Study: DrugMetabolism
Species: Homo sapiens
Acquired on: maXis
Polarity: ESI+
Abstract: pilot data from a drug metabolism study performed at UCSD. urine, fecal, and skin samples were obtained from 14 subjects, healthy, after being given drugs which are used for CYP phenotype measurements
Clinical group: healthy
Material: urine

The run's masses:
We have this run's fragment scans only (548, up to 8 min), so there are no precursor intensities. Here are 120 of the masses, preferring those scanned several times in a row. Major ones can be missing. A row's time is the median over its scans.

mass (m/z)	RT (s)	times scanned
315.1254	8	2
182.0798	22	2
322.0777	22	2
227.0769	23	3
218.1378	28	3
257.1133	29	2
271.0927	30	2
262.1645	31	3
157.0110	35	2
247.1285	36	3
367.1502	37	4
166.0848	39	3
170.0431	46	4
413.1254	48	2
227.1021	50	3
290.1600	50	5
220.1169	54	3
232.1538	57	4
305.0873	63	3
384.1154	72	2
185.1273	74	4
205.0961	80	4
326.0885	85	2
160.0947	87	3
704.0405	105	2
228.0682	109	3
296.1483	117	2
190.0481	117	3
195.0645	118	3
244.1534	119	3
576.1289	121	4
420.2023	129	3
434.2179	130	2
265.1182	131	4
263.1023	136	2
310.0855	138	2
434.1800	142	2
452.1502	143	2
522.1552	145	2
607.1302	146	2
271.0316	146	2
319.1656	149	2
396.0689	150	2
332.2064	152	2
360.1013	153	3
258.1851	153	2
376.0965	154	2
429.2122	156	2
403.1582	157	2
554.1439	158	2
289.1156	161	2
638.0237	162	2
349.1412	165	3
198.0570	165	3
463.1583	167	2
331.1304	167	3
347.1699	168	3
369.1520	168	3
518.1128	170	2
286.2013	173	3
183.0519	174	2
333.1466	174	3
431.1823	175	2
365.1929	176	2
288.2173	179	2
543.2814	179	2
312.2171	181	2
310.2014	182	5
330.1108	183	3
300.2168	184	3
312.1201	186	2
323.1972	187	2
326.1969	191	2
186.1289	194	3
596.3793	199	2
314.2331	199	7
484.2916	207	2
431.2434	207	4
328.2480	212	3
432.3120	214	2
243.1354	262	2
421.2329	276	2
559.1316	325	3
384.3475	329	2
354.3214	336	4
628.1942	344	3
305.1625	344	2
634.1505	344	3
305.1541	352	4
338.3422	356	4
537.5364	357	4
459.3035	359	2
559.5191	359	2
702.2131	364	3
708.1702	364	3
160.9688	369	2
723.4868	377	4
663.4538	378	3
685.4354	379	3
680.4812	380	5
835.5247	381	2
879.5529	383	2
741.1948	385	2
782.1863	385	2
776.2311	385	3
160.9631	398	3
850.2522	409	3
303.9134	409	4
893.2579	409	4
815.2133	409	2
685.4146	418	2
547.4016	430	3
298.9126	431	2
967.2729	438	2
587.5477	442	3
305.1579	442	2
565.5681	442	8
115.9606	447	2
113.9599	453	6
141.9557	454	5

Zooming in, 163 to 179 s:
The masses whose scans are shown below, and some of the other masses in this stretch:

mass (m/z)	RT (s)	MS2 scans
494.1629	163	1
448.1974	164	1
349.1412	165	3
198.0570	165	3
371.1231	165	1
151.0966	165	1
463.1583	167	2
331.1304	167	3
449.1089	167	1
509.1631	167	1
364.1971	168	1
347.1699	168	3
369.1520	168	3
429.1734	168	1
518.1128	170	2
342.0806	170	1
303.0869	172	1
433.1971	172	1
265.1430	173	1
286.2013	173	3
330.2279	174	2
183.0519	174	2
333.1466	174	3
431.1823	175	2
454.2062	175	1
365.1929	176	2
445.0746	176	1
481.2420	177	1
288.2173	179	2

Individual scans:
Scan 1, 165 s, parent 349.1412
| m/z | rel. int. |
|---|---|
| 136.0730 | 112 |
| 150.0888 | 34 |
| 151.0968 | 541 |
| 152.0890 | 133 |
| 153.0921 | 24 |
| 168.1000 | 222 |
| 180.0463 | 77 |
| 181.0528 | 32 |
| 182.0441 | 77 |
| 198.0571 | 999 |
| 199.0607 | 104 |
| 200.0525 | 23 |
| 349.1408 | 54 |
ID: Ion formula probably C20H22NaO4+. This ion alone may not settle the call. Much of the strong signal is not assigned to this ion.

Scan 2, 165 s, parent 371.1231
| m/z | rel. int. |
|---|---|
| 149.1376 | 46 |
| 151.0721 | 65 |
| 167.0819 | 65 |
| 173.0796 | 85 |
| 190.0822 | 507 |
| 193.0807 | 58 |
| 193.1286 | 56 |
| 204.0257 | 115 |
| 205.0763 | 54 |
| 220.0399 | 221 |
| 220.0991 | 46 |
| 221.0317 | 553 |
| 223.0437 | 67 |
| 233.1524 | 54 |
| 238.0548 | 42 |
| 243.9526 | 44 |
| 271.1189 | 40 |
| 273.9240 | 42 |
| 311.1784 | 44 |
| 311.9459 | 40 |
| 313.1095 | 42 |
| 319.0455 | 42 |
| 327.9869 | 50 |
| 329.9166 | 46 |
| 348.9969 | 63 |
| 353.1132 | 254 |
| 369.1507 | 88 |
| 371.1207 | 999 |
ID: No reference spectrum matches. Formula: undetermined. Precursor loses H2O to 353.1132. Low-mass fragments fit 149.1376 C5H17N4O+.

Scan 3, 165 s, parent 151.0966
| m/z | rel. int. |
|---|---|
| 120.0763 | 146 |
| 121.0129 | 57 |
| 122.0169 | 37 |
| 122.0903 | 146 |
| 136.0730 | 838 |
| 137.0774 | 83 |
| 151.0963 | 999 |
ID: Ion formula probably C6H15O4+. This scan alone may not settle the call.
Chance of each structure for C6H14O4 [M+H]+: Triethylene glycol, OCCOCCOCCO, p=0.09 | 4-(hydroxymethyl)pentane-1,2,5-triol, OCC(O)CC(CO)CO, p=0.03 | not listed, p=0.88

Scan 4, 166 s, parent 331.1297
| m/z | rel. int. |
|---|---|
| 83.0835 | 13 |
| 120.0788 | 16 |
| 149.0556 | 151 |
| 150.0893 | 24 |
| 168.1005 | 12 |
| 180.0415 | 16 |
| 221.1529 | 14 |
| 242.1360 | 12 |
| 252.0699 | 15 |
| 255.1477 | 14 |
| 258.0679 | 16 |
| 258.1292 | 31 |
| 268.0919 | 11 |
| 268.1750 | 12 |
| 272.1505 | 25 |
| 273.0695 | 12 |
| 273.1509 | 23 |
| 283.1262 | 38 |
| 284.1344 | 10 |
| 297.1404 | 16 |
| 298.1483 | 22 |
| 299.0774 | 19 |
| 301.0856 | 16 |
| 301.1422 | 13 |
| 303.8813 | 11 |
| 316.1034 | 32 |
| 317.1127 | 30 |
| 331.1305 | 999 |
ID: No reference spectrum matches. Formula: undetermined. Precursor loses H2S to 297.1404, CH4S to 283.1262. Low-mass fragments fit 83.0835 C6H11+.

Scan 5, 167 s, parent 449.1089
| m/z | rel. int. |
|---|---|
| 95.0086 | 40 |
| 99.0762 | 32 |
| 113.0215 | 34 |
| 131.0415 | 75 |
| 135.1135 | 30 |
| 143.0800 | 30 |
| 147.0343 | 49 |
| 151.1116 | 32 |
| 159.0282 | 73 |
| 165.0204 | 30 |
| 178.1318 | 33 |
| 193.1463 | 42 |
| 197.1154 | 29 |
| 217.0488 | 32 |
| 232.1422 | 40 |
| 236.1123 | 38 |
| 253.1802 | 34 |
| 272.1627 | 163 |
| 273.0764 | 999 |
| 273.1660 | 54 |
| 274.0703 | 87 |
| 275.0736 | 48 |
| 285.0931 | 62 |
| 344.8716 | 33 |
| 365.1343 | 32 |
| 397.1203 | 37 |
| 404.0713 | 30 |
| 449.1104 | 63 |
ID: Ion formula probably C21H21O11+.
Annotated peaks: 449.1104 = C21H21O11+ (precursor) | 285.0931 = C13H17O7+ | 275.0736 = C11H15O8+ | 273.0764 = C15H13O5+ | 159.0282 = C6H7O5+

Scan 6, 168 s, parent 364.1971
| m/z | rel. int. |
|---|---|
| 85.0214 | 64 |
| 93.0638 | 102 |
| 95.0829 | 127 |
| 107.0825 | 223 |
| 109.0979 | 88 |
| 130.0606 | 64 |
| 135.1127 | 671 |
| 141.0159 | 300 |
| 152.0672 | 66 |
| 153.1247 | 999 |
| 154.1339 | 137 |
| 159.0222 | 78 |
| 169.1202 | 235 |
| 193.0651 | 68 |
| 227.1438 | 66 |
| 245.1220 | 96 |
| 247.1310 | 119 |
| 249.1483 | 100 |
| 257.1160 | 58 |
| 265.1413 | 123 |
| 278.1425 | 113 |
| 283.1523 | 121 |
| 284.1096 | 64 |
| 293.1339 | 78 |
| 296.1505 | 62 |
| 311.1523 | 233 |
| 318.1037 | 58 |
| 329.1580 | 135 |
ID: Ion formula probably C16H30NO8+. This ion alone may not settle the call. Much of the strong signal is not assigned to this ion.

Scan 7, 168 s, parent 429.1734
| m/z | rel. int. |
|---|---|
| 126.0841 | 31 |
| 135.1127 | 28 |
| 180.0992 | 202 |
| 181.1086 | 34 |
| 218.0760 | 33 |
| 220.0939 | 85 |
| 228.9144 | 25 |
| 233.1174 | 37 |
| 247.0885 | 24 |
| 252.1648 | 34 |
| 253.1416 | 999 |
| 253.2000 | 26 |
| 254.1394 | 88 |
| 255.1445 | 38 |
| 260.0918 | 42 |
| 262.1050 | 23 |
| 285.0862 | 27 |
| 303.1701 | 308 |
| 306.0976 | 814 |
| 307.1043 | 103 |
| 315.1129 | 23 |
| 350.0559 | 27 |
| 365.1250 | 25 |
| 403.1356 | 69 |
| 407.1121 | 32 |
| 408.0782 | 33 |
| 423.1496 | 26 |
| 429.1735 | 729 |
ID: Composition C18H30NaO10+; not identified further. This scan alone may not settle the call.
Annotated peaks: 429.1735 = C18H30NaO10+ (precursor) | 307.1043 = C12H19O9+

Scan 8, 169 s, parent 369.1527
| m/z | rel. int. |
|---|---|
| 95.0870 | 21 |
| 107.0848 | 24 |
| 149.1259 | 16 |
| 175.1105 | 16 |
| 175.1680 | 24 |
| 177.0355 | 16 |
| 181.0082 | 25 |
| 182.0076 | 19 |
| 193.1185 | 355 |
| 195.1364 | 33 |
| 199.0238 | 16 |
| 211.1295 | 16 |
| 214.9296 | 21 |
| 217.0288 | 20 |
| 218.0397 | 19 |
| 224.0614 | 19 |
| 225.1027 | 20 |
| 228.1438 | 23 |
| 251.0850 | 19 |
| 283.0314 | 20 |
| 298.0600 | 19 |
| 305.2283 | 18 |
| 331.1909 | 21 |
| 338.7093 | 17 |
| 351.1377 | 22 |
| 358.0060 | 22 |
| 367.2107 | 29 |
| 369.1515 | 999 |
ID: Ion formula probably C16H26NaO8+.
Annotated peaks: 369.1515 = C16H26NaO8+ (precursor) | 351.1377 = C16H24NaO7+ | 217.0288 = C6H10NaO7+ | 211.1295 = C10H20NaO3+ | 199.0238 = C8H7O6+ | 193.1185 = C10H18NaO2+ | 181.0082 = C6H6NaO5+ | 177.0355 = C4H10NaO6+ | 175.1680 = C10H23O2+ | 175.1105 = C12H15O+ | 107.0848 = C8H11+

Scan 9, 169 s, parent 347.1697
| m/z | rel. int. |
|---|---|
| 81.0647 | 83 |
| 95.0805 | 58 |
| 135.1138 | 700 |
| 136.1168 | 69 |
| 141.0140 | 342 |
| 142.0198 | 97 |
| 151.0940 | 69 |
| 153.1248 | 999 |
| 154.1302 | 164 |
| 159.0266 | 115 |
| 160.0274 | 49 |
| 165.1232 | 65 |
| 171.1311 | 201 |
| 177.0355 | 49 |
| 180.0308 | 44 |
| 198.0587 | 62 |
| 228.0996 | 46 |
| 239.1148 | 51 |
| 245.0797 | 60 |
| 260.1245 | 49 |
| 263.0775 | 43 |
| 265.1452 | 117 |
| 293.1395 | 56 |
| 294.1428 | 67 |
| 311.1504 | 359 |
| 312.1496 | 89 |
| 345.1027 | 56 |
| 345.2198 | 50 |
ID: Ion formula probably C16H27O8+. This scan alone may not settle the call. Much of the strong signal is not assigned to this ion.

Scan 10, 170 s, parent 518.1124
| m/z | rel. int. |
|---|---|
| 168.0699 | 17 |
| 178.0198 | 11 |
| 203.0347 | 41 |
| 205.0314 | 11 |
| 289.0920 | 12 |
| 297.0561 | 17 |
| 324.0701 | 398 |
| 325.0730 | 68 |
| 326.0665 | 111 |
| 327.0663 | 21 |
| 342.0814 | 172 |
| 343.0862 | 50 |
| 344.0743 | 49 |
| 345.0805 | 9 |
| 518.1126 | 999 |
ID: [M+H]+ of C24H21ClFN3O7; a weak lead is 1-hydroxymidazolam beta-glucuronide, O=C(O)C1OC(OCc2ncc3n2-c2ccc(Cl)cc2C(c2ccccc2F)=NC3)C(O)C(O)C1O or something close to it. Likely class: Benzodiazepines.
Annotated peaks: 518.1126 = C24H22ClFN3O7+ (precursor) | 344.0743 = C17H14NO7+ | 168.0699 = C5H12ClFN3+

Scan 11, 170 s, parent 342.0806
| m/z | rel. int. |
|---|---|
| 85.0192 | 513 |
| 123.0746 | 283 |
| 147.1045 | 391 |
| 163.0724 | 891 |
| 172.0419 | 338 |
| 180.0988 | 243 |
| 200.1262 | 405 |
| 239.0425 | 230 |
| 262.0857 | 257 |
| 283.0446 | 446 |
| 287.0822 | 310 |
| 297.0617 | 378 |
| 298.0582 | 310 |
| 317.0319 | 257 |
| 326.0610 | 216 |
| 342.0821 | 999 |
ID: Composition C18H14ClFN3O+; not identified further. This scan alone may not settle the call.

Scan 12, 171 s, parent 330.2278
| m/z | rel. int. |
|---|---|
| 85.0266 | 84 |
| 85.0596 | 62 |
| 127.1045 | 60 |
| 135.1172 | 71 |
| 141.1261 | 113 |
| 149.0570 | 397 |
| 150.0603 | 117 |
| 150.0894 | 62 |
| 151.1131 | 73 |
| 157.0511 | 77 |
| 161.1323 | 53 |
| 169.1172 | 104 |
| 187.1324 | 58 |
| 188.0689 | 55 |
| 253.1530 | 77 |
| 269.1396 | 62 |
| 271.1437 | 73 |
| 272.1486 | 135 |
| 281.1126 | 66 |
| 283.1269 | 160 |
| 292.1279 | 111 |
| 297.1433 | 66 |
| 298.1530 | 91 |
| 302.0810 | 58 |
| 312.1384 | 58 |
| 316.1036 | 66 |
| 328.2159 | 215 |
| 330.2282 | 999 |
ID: Ion formula probably C17H32NO5+. This scan alone may not settle the call.

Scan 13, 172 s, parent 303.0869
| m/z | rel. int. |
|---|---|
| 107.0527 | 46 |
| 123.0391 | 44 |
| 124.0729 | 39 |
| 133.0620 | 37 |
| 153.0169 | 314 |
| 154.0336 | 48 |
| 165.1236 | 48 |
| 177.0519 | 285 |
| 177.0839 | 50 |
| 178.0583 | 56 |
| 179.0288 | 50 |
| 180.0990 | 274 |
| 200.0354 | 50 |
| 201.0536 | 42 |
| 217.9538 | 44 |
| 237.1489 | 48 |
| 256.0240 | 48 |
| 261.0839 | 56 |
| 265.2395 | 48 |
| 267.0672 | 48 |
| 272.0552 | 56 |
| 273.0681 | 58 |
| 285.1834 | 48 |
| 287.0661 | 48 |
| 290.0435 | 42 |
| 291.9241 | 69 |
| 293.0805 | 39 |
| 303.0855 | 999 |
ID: Composition C16H15O6+; not identified further.

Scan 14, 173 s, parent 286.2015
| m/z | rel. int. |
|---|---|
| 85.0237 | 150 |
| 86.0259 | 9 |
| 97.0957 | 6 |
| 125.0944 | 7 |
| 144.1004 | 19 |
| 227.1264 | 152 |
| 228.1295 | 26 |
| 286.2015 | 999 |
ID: Composition C15H28NO4+; not identified further. This scan alone may not settle the call.

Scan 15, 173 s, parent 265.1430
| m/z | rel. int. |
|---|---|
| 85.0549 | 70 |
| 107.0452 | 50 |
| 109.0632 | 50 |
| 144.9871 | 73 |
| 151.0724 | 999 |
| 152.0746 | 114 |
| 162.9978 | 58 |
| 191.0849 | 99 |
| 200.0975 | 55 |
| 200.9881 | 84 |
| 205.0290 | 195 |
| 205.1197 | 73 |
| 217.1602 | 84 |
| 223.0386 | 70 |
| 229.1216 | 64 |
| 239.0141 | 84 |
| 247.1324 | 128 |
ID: Likely formula C15H20O4 ([M+H]+, ion C15H21O4+). Much of the strong signal is not assigned to this ion.

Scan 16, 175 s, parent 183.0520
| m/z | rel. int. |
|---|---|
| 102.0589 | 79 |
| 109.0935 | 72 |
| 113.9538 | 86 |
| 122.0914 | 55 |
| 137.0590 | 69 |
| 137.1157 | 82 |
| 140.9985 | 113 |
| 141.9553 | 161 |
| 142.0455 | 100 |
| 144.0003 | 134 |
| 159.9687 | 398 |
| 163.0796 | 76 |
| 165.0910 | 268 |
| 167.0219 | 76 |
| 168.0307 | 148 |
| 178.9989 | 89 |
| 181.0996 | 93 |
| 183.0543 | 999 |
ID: Reads as inorganic or metal-containing ion. This scan alone may not settle the call.

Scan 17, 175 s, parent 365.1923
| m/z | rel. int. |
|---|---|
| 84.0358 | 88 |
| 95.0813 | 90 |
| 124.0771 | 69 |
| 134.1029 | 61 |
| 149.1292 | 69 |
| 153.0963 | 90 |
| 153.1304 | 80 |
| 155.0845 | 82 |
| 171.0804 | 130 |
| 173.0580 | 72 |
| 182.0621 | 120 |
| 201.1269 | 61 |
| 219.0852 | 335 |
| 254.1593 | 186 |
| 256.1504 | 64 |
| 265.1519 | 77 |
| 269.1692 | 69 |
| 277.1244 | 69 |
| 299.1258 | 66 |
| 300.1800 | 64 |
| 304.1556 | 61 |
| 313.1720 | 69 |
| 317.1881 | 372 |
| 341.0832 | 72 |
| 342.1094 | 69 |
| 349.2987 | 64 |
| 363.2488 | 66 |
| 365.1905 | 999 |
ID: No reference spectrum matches. Formula: undetermined. Precursor loses CH4S to 317.1881.

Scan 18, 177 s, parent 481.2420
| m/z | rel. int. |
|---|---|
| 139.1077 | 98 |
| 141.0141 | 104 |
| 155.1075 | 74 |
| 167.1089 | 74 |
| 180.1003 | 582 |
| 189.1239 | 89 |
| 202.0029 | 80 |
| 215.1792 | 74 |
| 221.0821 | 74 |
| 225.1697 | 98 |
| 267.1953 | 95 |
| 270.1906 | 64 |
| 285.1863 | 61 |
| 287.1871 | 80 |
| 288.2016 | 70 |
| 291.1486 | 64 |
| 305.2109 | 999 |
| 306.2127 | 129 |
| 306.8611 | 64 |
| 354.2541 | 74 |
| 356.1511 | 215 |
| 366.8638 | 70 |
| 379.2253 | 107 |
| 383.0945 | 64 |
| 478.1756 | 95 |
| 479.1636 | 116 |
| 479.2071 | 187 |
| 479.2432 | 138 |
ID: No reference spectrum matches. Formula: undetermined. Precursor loses C6H8O6 to 305.2109. Low-mass fragments fit 155.1075 C9H15O2+.

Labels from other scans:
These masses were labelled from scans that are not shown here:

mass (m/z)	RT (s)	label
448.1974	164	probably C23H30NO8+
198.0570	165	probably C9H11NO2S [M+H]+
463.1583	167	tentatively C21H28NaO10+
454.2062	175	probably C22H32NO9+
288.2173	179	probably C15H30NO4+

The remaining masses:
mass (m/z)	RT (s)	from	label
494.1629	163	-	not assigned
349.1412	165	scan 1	tentatively C20H22NaO4+ (the spectrum may be mixed)
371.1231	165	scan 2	not assigned
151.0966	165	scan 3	tentatively C6H15O4+
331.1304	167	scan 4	not assigned
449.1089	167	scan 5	tentatively C21H21O11+
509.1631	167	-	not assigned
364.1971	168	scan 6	tentatively C16H30NO8+ (the spectrum may be mixed)
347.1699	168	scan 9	tentatively C16H27O8+ (the spectrum may be mixed)
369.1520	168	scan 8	tentatively C16H26NaO8+
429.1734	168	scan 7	probably C18H30NaO10+
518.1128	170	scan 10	tentatively 1-hydroxymidazolam beta-glucuronide or an isomer, C24H21ClFN3O7 [M+H]+
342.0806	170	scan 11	probably C18H14ClFN3O+
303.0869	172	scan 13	probably C16H15O6+
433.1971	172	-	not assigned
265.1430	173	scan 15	probably C15H20O4 [M+H]+ (the spectrum may be mixed)
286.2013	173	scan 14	probably C15H28NO4+
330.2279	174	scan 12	tentatively C17H32NO5+
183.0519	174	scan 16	probably an inorganic or metal-containing ion
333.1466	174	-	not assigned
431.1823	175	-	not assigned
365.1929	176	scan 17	not assigned
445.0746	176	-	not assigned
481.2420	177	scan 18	not assigned